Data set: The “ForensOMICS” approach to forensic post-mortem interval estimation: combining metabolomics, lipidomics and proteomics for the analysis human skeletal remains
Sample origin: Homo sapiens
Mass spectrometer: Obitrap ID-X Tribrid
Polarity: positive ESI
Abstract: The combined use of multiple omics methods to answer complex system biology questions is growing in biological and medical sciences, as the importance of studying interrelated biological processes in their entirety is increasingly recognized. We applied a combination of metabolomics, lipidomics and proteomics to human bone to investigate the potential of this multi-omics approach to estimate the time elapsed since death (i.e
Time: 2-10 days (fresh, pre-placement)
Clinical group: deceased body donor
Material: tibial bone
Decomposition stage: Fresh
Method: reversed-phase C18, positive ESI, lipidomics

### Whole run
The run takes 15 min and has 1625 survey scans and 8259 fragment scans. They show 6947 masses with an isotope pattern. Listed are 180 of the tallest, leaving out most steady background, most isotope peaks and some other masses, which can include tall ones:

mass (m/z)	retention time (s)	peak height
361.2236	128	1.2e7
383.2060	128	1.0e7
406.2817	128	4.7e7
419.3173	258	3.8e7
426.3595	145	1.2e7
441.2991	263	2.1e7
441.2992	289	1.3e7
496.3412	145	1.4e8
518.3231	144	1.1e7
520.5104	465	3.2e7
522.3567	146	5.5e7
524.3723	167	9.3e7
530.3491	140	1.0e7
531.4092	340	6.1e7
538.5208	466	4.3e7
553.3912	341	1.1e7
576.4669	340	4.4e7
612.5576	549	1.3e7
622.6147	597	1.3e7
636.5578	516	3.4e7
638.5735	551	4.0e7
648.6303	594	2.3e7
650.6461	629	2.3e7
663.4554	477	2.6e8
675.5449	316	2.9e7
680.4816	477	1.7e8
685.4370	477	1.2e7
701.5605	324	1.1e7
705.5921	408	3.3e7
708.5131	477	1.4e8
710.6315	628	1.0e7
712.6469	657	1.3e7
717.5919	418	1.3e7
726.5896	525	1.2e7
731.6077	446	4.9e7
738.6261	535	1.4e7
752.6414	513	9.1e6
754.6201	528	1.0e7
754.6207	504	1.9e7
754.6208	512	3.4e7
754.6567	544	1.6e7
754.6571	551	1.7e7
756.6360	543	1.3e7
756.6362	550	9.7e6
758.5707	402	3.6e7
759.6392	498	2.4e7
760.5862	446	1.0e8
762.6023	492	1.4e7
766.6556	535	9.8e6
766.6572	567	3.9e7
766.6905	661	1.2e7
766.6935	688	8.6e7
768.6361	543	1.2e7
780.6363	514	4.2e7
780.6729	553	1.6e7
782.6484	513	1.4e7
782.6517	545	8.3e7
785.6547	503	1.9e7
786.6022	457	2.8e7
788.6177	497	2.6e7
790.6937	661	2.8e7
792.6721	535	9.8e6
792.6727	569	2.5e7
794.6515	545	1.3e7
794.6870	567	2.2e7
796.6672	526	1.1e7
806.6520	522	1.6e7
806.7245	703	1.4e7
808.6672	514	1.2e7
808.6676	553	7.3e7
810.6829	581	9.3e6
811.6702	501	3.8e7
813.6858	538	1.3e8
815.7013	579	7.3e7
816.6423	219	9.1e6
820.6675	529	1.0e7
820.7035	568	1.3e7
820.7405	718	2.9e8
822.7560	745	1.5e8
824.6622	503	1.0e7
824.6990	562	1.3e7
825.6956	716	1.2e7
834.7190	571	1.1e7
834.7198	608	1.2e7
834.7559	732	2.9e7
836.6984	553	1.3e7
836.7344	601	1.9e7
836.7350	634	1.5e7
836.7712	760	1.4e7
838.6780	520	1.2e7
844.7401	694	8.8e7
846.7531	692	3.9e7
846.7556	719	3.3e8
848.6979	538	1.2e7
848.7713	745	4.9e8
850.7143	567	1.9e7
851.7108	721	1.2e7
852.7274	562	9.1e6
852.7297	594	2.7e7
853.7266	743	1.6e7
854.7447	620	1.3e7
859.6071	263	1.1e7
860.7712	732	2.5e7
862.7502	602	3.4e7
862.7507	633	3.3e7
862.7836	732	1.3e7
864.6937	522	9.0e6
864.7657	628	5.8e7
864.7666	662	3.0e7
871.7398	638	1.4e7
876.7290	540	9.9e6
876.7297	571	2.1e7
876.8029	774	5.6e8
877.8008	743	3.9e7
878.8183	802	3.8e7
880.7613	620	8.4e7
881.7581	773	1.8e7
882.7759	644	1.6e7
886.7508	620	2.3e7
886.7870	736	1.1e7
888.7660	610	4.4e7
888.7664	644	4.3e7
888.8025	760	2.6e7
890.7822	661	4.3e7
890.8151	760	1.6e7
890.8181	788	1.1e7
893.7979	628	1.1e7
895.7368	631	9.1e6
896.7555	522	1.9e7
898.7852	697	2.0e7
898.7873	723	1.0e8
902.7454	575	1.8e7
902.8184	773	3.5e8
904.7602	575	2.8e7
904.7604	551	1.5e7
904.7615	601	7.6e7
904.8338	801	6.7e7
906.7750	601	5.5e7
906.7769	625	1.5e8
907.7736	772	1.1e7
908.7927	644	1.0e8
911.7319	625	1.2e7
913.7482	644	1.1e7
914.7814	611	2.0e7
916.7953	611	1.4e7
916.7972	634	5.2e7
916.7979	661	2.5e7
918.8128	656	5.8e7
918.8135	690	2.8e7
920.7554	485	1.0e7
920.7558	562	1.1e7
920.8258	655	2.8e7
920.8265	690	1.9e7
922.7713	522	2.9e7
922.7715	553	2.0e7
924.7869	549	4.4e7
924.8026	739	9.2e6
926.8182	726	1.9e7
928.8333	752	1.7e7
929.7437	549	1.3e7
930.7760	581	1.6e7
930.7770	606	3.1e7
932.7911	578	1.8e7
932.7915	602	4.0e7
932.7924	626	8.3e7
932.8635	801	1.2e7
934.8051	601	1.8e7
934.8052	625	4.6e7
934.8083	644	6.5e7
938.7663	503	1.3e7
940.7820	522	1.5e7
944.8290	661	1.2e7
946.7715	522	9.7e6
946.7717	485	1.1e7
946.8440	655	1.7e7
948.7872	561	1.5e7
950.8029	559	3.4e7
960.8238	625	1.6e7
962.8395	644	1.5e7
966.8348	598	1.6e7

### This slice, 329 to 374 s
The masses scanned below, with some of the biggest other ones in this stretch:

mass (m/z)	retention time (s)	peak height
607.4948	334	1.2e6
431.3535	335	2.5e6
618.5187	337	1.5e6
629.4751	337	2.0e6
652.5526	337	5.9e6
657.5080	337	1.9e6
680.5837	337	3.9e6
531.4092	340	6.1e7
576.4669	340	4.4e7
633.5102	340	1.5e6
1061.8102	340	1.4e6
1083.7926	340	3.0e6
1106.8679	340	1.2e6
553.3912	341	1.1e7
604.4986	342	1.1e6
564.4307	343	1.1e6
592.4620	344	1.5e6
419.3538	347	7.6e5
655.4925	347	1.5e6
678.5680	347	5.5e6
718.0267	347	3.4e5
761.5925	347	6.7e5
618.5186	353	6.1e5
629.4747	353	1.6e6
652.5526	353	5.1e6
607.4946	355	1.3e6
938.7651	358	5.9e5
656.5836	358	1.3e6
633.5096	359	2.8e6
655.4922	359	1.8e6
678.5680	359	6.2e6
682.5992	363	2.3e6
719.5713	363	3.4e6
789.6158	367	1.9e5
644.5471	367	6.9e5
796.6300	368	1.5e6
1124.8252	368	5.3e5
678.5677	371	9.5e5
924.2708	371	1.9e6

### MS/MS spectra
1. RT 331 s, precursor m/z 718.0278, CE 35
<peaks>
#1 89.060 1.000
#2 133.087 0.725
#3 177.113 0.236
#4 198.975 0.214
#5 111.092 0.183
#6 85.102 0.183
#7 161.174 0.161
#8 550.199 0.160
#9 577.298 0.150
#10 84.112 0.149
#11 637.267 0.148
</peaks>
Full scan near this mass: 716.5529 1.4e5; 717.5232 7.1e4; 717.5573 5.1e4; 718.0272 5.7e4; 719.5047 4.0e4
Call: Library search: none. No confident formula. Small ions: 111.092 C6H11N2+, 89.060 C4H9O2+, 85.102 C6H13+. Often a marker: 89.060 (polyethylene glycol unit); isomers are possible. The spectrum may be mixed.

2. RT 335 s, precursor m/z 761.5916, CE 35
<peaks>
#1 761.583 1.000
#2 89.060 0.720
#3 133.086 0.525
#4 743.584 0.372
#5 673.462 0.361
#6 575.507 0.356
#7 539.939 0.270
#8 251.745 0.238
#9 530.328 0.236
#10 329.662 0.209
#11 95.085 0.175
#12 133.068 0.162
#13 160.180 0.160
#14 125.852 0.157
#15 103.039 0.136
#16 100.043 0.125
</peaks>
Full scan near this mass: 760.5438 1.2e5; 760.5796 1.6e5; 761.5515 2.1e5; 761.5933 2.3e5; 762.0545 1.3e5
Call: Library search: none. No confident formula. Small ions: 103.039 C4H7O3+, 95.085 C7H11+, 89.060 C4H9O2+. Often a marker: 89.060 (polyethylene glycol unit); isomers are possible. The spectrum may be mixed.

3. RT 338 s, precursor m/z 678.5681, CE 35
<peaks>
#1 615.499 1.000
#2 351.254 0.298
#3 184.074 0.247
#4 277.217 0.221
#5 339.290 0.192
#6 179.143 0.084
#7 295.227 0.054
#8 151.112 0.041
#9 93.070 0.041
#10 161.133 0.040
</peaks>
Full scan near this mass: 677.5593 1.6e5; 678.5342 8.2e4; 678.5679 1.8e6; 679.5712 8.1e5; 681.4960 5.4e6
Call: Tentative composition C41H76NO6+.
Peaks: 615.499: C39H67O5+; 351.254: C21H35O4+; 339.290: C21H39O3+; 295.227: C18H31O3+; 277.217: C18H29O2+; 179.143: C12H19O+; 161.133: C12H17+; 151.112: C10H15O+; 93.070: C7H9+

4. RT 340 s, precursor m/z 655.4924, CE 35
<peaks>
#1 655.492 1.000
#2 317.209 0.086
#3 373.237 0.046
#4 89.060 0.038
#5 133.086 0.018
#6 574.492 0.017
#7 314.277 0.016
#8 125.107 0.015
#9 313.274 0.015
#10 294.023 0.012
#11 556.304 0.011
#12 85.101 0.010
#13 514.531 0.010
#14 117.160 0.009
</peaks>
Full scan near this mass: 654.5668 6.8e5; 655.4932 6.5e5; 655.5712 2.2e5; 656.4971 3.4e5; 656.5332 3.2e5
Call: Tentative composition C39H68NaO6+.
Peaks: 655.492: precursor; 317.209: C18H30NaO3+; 313.274: C19H37O3+; 85.101: C6H13+

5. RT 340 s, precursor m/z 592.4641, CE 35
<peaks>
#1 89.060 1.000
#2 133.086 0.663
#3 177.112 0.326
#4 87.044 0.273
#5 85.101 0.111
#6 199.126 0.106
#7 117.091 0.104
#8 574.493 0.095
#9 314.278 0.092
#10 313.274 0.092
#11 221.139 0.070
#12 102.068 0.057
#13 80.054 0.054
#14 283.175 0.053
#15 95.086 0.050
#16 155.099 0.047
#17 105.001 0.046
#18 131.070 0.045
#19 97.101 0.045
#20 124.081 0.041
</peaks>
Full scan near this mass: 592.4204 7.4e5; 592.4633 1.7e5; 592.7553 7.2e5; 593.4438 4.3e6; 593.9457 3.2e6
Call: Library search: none. No confident formula. Small ions: 117.091 C6H13O2+, 95.086 C7H11+, 89.060 C4H9O2+, 87.044 C4H7O2+, 85.101 C6H13+. Often a marker: 89.060 (polyethylene glycol unit); isomers are possible. The spectrum may be mixed.

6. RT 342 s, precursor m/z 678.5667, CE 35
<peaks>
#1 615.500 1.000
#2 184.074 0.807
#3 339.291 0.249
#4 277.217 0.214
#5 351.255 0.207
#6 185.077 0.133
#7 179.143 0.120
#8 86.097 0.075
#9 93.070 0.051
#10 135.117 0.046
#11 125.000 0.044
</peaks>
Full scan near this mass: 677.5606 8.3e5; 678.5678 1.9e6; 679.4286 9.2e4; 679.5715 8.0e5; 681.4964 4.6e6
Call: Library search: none. Ranked ion formulas (unconfirmed): C41H76NO6+, score 0.88. Assuming C41H76NO6+: assigned ions: 615.500 C39H67O5+, 351.255 C21H35O4+, 339.291 C21H39O3+, 277.217 C18H29O2+, 179.143 C12H19O+, 135.117 C10H15+, 93.070 C7H9+.

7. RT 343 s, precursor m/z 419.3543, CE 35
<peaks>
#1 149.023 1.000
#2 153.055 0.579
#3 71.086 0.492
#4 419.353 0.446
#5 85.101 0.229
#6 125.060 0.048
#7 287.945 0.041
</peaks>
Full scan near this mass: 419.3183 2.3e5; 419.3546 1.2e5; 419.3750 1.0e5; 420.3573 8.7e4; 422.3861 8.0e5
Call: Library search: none. No confident formula. Small ions: 153.055 C8H9O3+, 85.101 C6H13+, 71.086 C5H11+. The spectrum may be mixed.

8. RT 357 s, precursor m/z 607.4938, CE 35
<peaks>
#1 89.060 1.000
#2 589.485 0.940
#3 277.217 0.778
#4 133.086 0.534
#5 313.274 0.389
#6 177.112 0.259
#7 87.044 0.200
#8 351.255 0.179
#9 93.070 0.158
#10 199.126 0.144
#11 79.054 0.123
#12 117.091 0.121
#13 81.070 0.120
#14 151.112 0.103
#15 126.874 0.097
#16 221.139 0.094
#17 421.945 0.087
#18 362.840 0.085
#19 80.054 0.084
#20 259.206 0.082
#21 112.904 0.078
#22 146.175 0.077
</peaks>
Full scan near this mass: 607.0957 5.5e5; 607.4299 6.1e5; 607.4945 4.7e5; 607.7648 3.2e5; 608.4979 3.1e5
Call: Tentative composition C37H67O6+. The spectrum may be mixed.
Peaks: 589.485: C37H65O5+ (H2O lost); 351.255: C21H35O4+; 313.274: C19H37O3+; 277.217: C18H29O2+; 259.206: C18H27O+; 151.112: C10H15O+; 117.091: C6H13O2+; 93.070: C7H9+; 87.044: C4H7O2+; 81.070: C6H9+; 79.054: C6H7+

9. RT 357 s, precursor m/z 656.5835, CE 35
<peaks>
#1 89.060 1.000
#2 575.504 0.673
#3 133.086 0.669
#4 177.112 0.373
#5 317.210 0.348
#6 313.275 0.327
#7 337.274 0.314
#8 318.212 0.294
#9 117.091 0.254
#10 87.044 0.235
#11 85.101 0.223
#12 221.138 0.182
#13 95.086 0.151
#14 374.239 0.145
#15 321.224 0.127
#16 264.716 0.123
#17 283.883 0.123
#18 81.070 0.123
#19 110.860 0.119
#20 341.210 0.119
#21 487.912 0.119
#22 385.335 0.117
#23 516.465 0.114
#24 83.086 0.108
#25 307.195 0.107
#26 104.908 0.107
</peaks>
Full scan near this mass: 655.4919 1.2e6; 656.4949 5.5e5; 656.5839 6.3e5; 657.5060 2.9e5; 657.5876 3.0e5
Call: Tentative composition C39H78NO6+. Estimated probability 0.64. The spectrum may be mixed.
Peaks: 575.504: C37H67O4+; 516.465: C30H62NO5+; 337.274: C21H37O3+; 317.210: C20H29O3+; 313.275: C19H37O3+; 117.091: C6H13O2+; 95.086: C7H11+; 87.044: C4H7O2+; 85.101: C6H13+; 83.086: C6H11+; 81.070: C6H9+

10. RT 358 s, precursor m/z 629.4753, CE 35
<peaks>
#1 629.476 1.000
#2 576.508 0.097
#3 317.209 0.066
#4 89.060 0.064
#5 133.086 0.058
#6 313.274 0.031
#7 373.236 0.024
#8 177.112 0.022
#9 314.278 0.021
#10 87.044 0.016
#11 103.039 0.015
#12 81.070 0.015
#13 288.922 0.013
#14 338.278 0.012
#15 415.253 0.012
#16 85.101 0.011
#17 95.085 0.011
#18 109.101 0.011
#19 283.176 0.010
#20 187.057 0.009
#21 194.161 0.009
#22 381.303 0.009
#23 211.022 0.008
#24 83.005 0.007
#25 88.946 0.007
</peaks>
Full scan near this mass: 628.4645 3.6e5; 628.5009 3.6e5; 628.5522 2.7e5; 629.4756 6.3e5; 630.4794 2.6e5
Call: The ion is C37H66NaO6+. Estimated probability 0.97. Class: Glycerolipids. Another ion of the same compound would help confirm this.
Peaks: 629.476: precursor; 373.236: C21H34NaO4+; 317.209: C18H30NaO3+; 313.274: C19H37O3+; 211.022: C7H8NaO6+; 187.057: C6H12NaO5+; 109.101: C8H13+; 103.039: C4H7O3+; 95.085: C7H11+; 87.044: C4H7O2+; 85.101: C6H13+; 81.070: C6H9+

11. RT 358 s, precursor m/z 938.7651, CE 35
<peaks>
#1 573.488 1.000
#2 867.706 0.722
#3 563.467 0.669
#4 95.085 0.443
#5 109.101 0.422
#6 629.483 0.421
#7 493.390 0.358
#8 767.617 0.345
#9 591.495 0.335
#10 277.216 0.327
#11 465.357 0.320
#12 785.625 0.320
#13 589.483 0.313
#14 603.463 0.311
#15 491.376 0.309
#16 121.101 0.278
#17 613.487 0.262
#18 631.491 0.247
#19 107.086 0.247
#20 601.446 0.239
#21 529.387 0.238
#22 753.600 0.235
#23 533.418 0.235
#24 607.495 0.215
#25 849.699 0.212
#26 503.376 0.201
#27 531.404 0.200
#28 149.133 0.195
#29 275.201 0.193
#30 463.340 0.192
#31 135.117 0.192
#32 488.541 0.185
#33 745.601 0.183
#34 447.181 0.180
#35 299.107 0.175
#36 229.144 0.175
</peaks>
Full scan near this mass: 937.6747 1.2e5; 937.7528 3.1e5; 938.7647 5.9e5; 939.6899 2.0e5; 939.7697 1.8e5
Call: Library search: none. No confident formula. Small ions: 149.133 C11H17+, 135.117 C10H15+, 121.101 C9H13+, 109.101 C8H13+, 107.086 C8H11+, 95.085 C7H11+.

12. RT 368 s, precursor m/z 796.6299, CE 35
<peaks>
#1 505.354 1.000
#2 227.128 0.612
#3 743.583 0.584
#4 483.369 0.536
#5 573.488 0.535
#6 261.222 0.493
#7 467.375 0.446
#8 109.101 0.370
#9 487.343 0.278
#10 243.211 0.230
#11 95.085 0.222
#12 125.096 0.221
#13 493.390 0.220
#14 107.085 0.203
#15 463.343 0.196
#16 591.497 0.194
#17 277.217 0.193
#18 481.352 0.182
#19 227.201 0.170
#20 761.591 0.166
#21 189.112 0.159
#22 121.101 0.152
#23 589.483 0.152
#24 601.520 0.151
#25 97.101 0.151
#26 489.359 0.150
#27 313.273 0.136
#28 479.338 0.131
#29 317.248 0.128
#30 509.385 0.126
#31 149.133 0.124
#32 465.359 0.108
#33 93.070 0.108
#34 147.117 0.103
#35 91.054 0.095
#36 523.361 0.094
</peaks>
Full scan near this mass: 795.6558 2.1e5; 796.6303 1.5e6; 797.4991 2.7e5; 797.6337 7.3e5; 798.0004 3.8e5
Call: Tentative composition C46H86NO9+. Estimated probability 0.85.
Peaks: 761.591: C46H81O8+ (H2O + NH3 lost); 743.583: C46H79O7+ (2 H2O + NH3 lost); 601.520: C39H69O4+; 591.497: C37H67O5+; 589.483: C37H65O5+; 573.488: C37H65O4+; 523.361: C30H51O7+; 509.385: C30H53O6+; 493.390: C30H53O5+; 483.369: C28H51O6+; 481.352: C28H49O6+; 479.338: C28H47O6+; 467.375: C28H51O5+; 465.359: C28H49O5+; 463.343: C28H47O5+; 317.248: C21H33O2+; 313.273: C19H37O3+; 277.217: C18H29O2+; 261.222: C18H29O+; 243.211: C18H27+; 227.201: C14H27O2+; 227.128: C12H19O4+; 189.112: C9H17O4+; 149.133: C11H17+; 147.117: C11H15+; 125.096: C8H13O+; 121.101: C9H13+; 109.101: C8H13+; 107.085: C8H11+; 97.101: C7H13+; 95.085: C7H11+; 93.070: C7H9+; 91.054: C7H7+

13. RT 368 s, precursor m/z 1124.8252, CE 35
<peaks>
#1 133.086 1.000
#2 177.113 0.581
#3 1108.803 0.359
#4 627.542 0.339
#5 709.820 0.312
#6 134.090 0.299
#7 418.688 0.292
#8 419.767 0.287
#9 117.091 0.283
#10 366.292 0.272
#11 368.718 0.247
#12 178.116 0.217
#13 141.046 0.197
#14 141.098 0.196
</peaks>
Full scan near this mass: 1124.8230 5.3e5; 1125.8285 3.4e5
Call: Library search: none. No confident formula. Small ions: 117.091 C6H13O2+.

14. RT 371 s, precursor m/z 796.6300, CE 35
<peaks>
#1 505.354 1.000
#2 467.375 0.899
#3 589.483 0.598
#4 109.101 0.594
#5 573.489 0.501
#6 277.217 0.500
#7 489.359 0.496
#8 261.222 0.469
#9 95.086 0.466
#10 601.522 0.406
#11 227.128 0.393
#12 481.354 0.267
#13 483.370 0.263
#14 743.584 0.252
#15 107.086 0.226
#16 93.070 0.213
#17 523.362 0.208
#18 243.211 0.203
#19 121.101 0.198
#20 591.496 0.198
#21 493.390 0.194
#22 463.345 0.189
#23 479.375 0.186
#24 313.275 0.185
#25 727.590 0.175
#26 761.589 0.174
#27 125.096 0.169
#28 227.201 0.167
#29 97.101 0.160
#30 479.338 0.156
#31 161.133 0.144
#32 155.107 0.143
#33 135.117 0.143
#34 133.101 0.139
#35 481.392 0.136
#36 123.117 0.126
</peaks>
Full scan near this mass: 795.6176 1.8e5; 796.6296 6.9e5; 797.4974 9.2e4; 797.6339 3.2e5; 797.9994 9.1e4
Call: Tentative composition C46H86NO9+. This scan alone may not settle the call. Estimated probability 0.83.
Peaks: 743.584: C46H79O7+ (2 H2O + NH3 lost); 591.496: C37H67O5+; 589.483: C37H65O5+; 573.489: C37H65O4+; 523.362: C30H51O7+; 493.390: C30H53O5+; 483.370: C28H51O6+; 481.354: C28H49O6+; 479.375: C29H51O5+; 479.338: C28H47O6+; 467.375: C28H51O5+; 313.275: C19H37O3+; 277.217: C18H29O2+; 261.222: C18H29O+; 243.211: C18H27+; 227.201: C14H27O2+; 227.128: C12H19O4+; 161.133: C12H17+; 155.107: C9H15O2+; 135.117: C10H15+; 125.096: C8H13O+; 123.117: C9H15+; 121.101: C9H13+; 109.101: C8H13+; 107.086: C8H11+; 97.101: C7H13+; 95.086: C7H11+; 93.070: C7H9+

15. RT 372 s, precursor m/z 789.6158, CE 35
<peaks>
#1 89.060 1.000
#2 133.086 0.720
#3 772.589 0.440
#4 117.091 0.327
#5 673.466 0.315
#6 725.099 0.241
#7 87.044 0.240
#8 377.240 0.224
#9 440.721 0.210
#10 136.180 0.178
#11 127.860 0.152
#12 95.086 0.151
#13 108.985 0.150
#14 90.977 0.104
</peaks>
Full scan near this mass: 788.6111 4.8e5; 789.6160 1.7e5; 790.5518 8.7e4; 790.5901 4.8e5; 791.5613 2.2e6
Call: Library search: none. No confident formula. Neutral losses: NH3 to 772.589. Small ions: 117.091 C6H13O2+, 95.086 C7H11+, 89.060 C4H9O2+, 87.044 C4H7O2+. Often a marker: 89.060 (polyethylene glycol unit); isomers are possible.

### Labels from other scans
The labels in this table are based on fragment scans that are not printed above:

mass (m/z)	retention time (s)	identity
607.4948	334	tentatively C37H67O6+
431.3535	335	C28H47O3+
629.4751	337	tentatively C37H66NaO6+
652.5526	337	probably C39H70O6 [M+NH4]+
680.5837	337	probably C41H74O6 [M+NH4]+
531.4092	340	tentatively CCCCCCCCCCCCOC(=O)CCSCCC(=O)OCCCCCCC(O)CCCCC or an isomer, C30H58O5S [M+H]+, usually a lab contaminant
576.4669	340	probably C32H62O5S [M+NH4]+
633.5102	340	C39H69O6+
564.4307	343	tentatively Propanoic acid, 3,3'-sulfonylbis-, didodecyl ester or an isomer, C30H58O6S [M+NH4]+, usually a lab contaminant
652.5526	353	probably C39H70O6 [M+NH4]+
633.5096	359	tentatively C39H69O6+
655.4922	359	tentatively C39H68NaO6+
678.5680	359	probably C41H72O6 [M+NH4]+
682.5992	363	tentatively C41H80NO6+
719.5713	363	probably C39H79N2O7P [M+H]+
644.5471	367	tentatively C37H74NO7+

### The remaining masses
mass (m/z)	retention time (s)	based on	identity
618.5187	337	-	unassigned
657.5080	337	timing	probably [M+Na]+ of the molecule that gives 652.5526 (C39H70O6)
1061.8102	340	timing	probably [2M+H]+ of the molecule that gives 531.4092 (tentatively CCCCCCCCCCCCOC(=O)CCSCCC(=O)OCCCCCCC(O)CCCCC or an isomer), usually a lab contaminant
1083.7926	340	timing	probably [2M+Na]+ of the molecule that gives 531.4092 (tentatively CCCCCCCCCCCCOC(=O)CCSCCC(=O)OCCCCCCC(O)CCCCC or an isomer), usually a lab contaminant
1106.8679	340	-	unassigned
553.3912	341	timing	probably [M+Na]+ of the molecule that gives 531.4092 (tentatively CCCCCCCCCCCCOC(=O)CCSCCC(=O)OCCCCCCC(O)CCCCC or an isomer), usually a lab contaminant
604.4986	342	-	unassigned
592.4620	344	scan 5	unassigned
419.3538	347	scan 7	unassigned
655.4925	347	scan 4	tentatively C39H68NaO6+
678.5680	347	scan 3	tentatively C41H76NO6+
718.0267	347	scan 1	unassigned
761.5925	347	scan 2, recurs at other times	unassigned (perhaps background, or a peak's tail)
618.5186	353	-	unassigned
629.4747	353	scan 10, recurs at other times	probably C37H66NaO6+ (perhaps background, or a peak's tail)
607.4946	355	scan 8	tentatively C37H67O6+ (the spectrum may be mixed)
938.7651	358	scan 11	unassigned
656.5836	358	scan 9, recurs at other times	tentatively C39H78NO6+ (the spectrum may be mixed) (perhaps background, or a peak's tail)
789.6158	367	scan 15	unassigned
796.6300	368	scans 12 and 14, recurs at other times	tentatively C46H86NO9+ (perhaps background, or a peak's tail)
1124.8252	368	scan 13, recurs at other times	unassigned (perhaps background, or a peak's tail)
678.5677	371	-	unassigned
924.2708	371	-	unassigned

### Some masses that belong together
- At 337 s, 2 masses probably come from one molecule, C39H70O6: 652.5526 [M+NH4]+ and 657.5080 [M+Na]+.
- At 340 s, 4 masses probably come from one molecule, tentatively CCCCCCCCCCCCOC(=O)CCSCCC(=O)OCCCCCCC(O)CCCCC or an isomer (C30H58O5S), usually a lab contaminant: 531.4092 [M+H]+, 553.3912 [M+Na]+, 1061.8102 [2M+H]+ and 1083.7926 [2M+Na]+.